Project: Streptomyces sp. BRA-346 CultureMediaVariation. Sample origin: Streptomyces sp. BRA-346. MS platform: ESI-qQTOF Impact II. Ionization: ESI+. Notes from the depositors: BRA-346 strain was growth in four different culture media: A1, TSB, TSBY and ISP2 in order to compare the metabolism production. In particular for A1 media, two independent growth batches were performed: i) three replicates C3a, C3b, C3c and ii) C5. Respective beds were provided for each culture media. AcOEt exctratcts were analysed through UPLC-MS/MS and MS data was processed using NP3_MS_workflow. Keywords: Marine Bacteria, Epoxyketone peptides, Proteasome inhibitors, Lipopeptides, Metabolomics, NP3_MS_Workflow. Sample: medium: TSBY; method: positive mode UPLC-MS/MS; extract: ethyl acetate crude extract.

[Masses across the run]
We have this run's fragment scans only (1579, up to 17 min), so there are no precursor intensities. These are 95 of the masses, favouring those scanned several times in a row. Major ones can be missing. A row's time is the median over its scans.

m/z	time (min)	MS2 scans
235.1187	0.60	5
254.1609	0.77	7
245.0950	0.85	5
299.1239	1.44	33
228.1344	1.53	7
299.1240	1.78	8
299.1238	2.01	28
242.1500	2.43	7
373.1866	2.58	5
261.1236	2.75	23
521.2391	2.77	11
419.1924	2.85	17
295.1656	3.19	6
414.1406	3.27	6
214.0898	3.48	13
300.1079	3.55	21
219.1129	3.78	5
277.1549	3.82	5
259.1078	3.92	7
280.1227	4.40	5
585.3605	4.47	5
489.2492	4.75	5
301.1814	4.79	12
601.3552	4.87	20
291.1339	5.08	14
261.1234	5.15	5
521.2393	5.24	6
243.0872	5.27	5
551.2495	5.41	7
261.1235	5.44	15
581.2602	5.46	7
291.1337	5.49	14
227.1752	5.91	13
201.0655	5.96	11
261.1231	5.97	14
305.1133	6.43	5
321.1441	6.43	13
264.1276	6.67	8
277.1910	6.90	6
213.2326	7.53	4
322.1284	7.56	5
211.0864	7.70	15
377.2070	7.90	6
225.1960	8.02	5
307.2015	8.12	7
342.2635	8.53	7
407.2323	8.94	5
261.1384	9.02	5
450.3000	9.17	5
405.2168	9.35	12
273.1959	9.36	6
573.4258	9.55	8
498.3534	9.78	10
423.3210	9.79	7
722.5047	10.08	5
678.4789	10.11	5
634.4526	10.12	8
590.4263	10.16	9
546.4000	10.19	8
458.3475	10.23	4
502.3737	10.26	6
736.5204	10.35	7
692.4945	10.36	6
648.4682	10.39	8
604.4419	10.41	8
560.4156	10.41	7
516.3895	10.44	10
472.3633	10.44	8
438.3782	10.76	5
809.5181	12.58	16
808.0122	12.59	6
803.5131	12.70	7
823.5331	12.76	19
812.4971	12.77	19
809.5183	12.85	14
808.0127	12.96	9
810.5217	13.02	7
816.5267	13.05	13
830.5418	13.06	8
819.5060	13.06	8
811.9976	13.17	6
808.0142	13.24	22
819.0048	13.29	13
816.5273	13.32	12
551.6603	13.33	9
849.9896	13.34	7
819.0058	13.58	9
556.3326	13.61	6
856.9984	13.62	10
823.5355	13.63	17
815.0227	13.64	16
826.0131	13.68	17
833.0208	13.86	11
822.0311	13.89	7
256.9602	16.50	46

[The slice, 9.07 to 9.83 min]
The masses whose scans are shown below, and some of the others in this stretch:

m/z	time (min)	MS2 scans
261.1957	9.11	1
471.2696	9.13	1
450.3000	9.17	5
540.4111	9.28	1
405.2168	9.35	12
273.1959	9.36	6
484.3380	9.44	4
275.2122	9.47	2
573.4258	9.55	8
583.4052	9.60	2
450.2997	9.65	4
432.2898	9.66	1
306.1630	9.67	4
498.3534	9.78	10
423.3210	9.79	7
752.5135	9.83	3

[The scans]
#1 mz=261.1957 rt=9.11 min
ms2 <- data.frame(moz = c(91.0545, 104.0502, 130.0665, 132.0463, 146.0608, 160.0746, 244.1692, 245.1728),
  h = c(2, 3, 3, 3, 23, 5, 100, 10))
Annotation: Ion formula C16H25N2O+; adduct and structure open. Estimated probability 0.99.
Assigned peaks:
- 146.0608: C9H8NO+
- 244.1692: C16H22NO+ loss of NH3

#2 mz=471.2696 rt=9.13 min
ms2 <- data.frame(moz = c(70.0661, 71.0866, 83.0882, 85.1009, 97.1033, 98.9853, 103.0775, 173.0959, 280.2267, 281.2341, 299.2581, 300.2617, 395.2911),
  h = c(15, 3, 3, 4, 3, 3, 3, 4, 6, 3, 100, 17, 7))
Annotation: Tentative formulas, best first: C23H39N2O8+, score 0.20. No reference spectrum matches.

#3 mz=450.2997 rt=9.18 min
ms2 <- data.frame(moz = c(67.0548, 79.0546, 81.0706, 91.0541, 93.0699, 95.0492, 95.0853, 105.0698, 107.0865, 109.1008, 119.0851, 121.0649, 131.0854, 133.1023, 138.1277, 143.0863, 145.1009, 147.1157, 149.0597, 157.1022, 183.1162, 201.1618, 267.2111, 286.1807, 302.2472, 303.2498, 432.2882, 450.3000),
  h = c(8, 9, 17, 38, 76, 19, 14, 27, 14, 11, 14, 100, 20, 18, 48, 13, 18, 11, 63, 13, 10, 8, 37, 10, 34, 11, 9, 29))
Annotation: Ion C29H40NO3+, likely [M+H]+ of C29H39NO3; structure open. Estimated probability 0.74.
Candidates for C29H39NO3 [M+H]+, with the chance of each:
- heronamide C, CCCC=CC=CCC1CC=CC=C(C)C=CC=CC(O)C(O)C=C(C)C=CC=CC(=O)N1 39%
- CCCC=CC=CCC1C=CC=C(C)C=CC=CCC(O)C(O)C=C(C)C=CC=CC(=O)N1 9%
- not listed 52%
Assigned peaks:
- 67.0548: C5H7+
- 79.0546: C6H7+
- 81.0706: C6H9+
- 91.0541: C7H7+
- 93.0699: C7H9+
- 95.0492: C6H7O+
- 95.0853: C7H11+
- 105.0698: C8H9+
- 107.0865: C8H11+
- 109.1008: C8H13+
- 119.0851: C9H11+
- 121.0649: C8H9O+
- 131.0854: C10H11+
- 133.1023: C10H13+
- 138.1277: C9H16N+
- 143.0863: C11H11+
- 145.1009: C11H13+
- 149.0597: C9H9O2+
- 157.1022: C12H13+
- 183.1162: C14H15+
- 267.2111: C20H27+
- 286.1807: C18H24NO2+
- 302.2472: C20H32NO+
- 432.2882: C29H38NO2+ loss of H2O
- 450.3000: C29H40NO3+ (precursor)

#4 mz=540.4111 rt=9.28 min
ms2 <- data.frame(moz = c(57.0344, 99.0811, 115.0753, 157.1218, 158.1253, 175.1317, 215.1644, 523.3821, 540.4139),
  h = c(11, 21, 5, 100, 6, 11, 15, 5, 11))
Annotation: Ion C27H58NO9+, likely [M+NH4]+ of C27H54O9; structure open. Estimated probability 0.98. Class: Organooxygen compounds.
Candidates for C27H54O9 [M+NH4]+, with the chance of each:
- C=CCOCC(C)OCC(C)OCC(C)OCC(C)OCC(C)OCC(C)OCC(C)OCC(C)O (in silico) 14%
- C=CCOC(C)COC(C)COC(C)COC(C)COC(C)COC(C)COC(C)COC(C)CO (in silico) 9%
- not listed 77%
Assigned peaks:
- 57.0344: C3H5O+
- 99.0811: C6H11O+
- 115.0753: C6H11O2+
- 157.1218: C9H17O2+
- 215.1644: C12H23O3+
- 523.3821: C27H55O9+ loss of NH3
- 540.4139: C27H58NO9+ (precursor)

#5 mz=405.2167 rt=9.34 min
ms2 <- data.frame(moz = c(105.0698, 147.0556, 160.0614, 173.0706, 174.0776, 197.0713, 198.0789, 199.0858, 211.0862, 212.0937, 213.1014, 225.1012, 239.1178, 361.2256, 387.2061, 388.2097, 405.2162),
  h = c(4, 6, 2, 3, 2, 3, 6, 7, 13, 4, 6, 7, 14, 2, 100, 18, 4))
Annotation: Ion C25H29N2O3+, likely [M+H]+ of C25H28N2O3; structure open. Estimated probability 0.97. Class: Diazanaphthalenes.
Assigned peaks:
- 147.0556: C8H7N2O+
- 199.0858: C12H11N2O+
- 211.0862: C13H11N2O+
- 213.1014: C13H13N2O+
- 239.1178: C15H15N2O+
- 387.2061: C25H27N2O2+ loss of H2O
- 405.2162: C25H29N2O3+ (precursor)

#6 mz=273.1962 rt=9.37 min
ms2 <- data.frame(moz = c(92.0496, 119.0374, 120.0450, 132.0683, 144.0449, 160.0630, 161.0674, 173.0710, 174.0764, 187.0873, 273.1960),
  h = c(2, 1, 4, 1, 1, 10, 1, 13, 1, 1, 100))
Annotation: Likely 2-nonyl-3H-quinazolin-4-one, CCCCCCCCCc1nc2ccccc2c(=O)[nH]1 (C17H24N2O, [M+H]+). Estimated probability 0.72. Class: Diazanaphthalenes.
Candidates for C17H24N2O [M+H]+, with the chance of each:
- 2-nonyl-3H-quinazolin-4-one, CCCCCCCCCc1nc2ccccc2c(=O)[nH]1 72%
- not listed 28%
Assigned peaks:
- 92.0496: C6H6N+
- 120.0450: C7H6NO+
- 144.0449: C9H6NO+
- 160.0630: C9H8N2O+•
- 173.0710: C10H9N2O+
- 273.1960: C17H25N2O+ (precursor)

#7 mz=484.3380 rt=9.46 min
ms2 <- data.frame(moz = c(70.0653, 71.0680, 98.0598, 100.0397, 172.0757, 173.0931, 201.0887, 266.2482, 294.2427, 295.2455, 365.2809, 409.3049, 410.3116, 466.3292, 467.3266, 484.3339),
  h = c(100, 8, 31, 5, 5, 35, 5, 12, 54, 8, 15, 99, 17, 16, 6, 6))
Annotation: Ion C25H46N3O6+, likely [M+H]+ of C25H45N3O6; structure open. Estimated probability 0.99.
Assigned peaks:
- 70.0653: C4H8N+
- 98.0598: C5H8NO+
- 100.0397: C4H6NO2+
- 172.0757: C11H10NO+
- 173.0931: C7H13N2O3+
- 266.2482: C17H32NO+
- 294.2427: C18H32NO2+
- 365.2809: C21H37N2O3+
- 409.3049: C23H41N2O4+ loss of C2H5NO2
- 466.3292: C25H44N3O5+ loss of H2O
- 484.3339: C25H46N3O6+ (precursor)

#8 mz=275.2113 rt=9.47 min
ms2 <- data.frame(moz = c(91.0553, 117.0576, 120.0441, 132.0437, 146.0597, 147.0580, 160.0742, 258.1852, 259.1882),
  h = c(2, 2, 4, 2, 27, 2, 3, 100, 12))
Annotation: Ion C17H27N2O+, likely [M+H]+ of C17H26N2O; structure open. Estimated probability 0.84.
Candidates for C17H26N2O [M+H]+, with the chance of each:
- CCCCCCCCCC1NC(=O)c2ccccc2N1 (in silico) 6%
- 2-nonan-3-yl-2,3-dihydro-1H-quinazolin-4-one, CCCCCCC(CC)C1NC(=O)c2ccccc2N1 4%
- CCCCCCCCC1(C)NC(=O)c2ccccc2N1 (in silico) 3%
- not listed 87%
Assigned peaks:
- 120.0441: C7H6NO+
- 146.0597: C9H8NO+
- 258.1852: C17H24NO+ loss of NH3

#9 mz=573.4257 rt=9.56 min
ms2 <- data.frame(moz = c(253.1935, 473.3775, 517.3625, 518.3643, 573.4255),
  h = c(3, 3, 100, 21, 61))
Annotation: Neutral losses: C4H8 to 517.3625. Tentative formulas, best first: C30H63NaO6P+, score 0.10. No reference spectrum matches.

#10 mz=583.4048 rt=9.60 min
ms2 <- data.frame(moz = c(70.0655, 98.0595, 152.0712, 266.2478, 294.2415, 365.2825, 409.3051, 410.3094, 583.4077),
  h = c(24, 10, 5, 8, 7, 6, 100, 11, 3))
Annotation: Ion C30H55N4O7+, likely [M+H]+ of C30H54N4O7; structure open. Estimated probability 0.76. Class: Polypeptides.
Assigned peaks:
- 70.0655: C4H8N+
- 98.0595: C5H8NO+
- 152.0712: C8H10NO2+
- 266.2478: C17H32NO+
- 409.3051: C23H41N2O4+
- 583.4077: C30H55N4O7+ (precursor)

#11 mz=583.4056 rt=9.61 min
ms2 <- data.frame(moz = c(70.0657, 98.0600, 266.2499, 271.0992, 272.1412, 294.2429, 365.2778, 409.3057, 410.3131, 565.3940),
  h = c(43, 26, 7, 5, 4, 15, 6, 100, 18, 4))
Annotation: Ion C30H55N4O7+, likely [M+H]+ of C30H54N4O7; structure open. Estimated probability 0.76. Class: Polypeptides.
Assigned peaks:
- 70.0657: C4H8N+
- 98.0600: C5H8NO+
- 294.2429: C18H32NO2+
- 409.3057: C23H41N2O4+
- 410.3131: C20H44NO7+
- 565.3940: C30H53N4O6+ loss of H2O

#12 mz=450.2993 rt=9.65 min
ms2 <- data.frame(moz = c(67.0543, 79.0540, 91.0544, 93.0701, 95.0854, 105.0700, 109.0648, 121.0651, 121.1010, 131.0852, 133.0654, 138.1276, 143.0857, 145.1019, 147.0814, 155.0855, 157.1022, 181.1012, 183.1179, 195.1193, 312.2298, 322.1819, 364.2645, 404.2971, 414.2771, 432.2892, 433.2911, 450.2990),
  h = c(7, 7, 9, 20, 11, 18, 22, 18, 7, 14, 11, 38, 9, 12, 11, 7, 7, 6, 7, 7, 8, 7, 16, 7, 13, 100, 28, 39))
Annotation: Ion formula C29H40NO3+; adduct and structure open. Estimated probability 0.99.
Assigned peaks:
- 67.0543: C5H7+
- 79.0540: C6H7+
- 91.0544: C7H7+
- 93.0701: C7H9+
- 95.0854: C7H11+
- 105.0700: C8H9+
- 109.0648: C7H9O+
- 121.0651: C8H9O+
- 121.1010: C9H13+
- 131.0852: C10H11+
- 133.0654: C9H9O+
- 138.1276: C9H16N+
- 143.0857: C11H11+
- 145.1019: C11H13+
- 147.0814: C10H11O+
- 155.0855: C12H11+
- 157.1022: C12H13+
- 181.1012: C14H13+
- 183.1179: C14H15+
- 322.1819: C21H24NO2+
- 364.2645: C25H34NO+ loss of C4H6O2
- 404.2971: C28H38NO+ loss of CH2O2
- 432.2892: C29H38NO2+ loss of H2O
- 450.2990: C29H40NO3+ (precursor)

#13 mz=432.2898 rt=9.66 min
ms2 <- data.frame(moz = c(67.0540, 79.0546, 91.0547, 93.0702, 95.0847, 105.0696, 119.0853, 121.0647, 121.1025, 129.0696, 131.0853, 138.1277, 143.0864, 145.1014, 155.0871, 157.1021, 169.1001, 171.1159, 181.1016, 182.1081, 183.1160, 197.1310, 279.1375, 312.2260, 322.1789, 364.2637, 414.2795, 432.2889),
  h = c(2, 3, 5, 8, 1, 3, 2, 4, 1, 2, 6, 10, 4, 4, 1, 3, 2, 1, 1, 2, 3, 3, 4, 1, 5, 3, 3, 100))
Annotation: Ion formula C29H38NO2+; adduct and structure open. Estimated probability 0.98.
Assigned peaks:
- 67.0540: C5H7+
- 79.0546: C6H7+
- 91.0547: C7H7+
- 93.0702: C7H9+
- 95.0847: C7H11+
- 105.0696: C8H9+
- 119.0853: C9H11+
- 121.0647: C8H9O+
- 129.0696: C10H9+
- 131.0853: C10H11+
- 138.1277: C9H16N+
- 143.0864: C11H11+
- 145.1014: C11H13+
- 157.1021: C12H13+
- 181.1016: C14H13+
- 279.1375: C19H19O2+
- 322.1789: C21H24NO2+
- 364.2637: C25H34NO+ loss of C4H4O
- 414.2795: C29H36NO+ loss of H2O
- 432.2889: C29H38NO2+ (precursor)

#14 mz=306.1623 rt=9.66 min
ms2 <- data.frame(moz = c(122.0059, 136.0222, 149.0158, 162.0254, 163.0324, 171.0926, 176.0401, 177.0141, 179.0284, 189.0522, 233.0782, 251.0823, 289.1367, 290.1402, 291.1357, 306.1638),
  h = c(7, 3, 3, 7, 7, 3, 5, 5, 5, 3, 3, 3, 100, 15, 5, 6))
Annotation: Neutral losses: NH3 to 289.1367. Tentative formulas, best first: C16H24N3OS+, score 0.66. If right, neutral C16H23N3OS, [M+H]+. Assuming C16H24N3OS+: peaks explained: 289.1367 C16H21N2OS+, 179.0284 C8H7N2OS+, 163.0324 C8H7N2S+, 122.0059 C6H4NS+. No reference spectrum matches.

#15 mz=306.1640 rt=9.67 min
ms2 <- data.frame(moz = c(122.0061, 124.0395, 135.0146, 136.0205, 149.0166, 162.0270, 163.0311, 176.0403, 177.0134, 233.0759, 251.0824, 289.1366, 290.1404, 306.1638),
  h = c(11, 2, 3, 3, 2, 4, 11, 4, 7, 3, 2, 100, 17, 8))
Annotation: Tentative formulas, best first: C16H24N3OS+, score 0.69. If right, neutral C16H23N3OS, [M+H]+. Assuming C16H24N3OS+: peaks explained: 289.1366 C16H21N2OS+, 122.0061 C6H4NS+. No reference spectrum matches.

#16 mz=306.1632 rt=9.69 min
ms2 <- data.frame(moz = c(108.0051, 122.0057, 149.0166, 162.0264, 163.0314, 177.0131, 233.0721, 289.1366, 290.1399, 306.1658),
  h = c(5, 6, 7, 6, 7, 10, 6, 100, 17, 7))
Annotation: Neutral losses: NH3 to 289.1366. Tentative formulas, best first: C16H24N3OS+, score 0.92. If right, neutral C16H23N3OS, [M+H]+. Assuming C16H24N3OS+: fragment formulas: 289.1366 C16H21N2OS+, 149.0166 C7H5N2S+, 122.0057 C6H4NS+. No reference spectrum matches.

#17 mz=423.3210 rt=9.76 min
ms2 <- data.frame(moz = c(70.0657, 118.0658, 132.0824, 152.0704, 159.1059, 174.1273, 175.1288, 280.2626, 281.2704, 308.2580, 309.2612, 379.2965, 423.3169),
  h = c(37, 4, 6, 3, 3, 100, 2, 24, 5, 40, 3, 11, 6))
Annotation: Ion C24H43N2O4+, likely [M+H]+ of C24H42N2O4; structure open. Estimated probability 0.98.
Candidates for C24H42N2O4 [M+H]+, with the chance of each:
- CCCCCCCCCCCCCC(=O)N1CCCC1C(=O)N1CCCC1C(=O)O (in silico) 18%
- not listed 82%
Assigned peaks:
- 70.0657: C4H8N+
- 174.1273: C12H16N+
- 280.2626: C18H34NO+
- 308.2580: C19H34NO2+
- 379.2965: C22H39N2O3+ loss of C2H4O

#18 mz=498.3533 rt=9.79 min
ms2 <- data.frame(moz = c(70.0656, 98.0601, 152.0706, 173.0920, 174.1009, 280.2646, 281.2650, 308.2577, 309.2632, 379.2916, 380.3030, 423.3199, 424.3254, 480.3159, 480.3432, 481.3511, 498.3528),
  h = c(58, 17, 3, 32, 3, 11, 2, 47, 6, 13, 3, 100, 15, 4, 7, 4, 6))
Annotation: Ion C26H48N3O6+, likely [M+H]+ of C26H47N3O6; structure open. Estimated probability 0.99.
Assigned peaks:
- 70.0656: C4H8N+
- 98.0601: C5H8NO+
- 173.0920: C7H13N2O3+
- 280.2646: C18H34NO+
- 308.2577: C19H34NO2+
- 480.3432: C26H46N3O5+ loss of H2O
- 498.3528: C26H48N3O6+ (precursor)

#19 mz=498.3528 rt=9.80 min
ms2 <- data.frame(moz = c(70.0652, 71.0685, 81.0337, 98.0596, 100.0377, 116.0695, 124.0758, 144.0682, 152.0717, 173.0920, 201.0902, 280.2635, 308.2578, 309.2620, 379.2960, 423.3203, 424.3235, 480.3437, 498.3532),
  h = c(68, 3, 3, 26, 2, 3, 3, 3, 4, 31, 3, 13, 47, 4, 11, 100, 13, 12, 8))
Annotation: Ion C26H48N3O6+, likely [M+H]+ of C26H47N3O6; structure open. Estimated probability 0.99.
Assigned peaks:
- 70.0652: C4H8N+
- 98.0596: C5H8NO+
- 173.0920: C7H13N2O3+
- 280.2635: C18H34NO+
- 308.2578: C19H34NO2+
- 379.2960: C22H39N2O3+
- 423.3203: C24H43N2O4+ loss of C2H5NO2
- 480.3437: C26H46N3O5+ loss of H2O
- 498.3532: C26H48N3O6+ (precursor)

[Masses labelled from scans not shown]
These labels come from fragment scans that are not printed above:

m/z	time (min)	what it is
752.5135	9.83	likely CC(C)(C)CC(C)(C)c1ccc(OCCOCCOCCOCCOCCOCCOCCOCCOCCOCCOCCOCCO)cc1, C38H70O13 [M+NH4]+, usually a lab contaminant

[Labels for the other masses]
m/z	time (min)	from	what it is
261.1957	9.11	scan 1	C16H25N2O+
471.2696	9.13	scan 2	not assigned
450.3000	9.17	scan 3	probably C29H39NO3 [M+H]+
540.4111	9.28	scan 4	probably C27H54O9 [M+NH4]+
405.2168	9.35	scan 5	probably C25H28N2O3 [M+H]+
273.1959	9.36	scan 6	likely 2-nonyl-3H-quinazolin-4-one, C17H24N2O [M+H]+
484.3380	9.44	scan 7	probably C25H45N3O6 [M+H]+
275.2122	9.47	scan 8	probably C17H26N2O [M+H]+
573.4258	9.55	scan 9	not assigned
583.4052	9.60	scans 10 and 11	probably C30H54N4O7 [M+H]+
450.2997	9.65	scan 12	C29H40NO3+
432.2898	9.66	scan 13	C29H38NO2+
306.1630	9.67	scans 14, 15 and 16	not assigned
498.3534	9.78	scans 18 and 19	probably C26H47N3O6 [M+H]+
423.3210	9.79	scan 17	probably C24H42N2O4 [M+H]+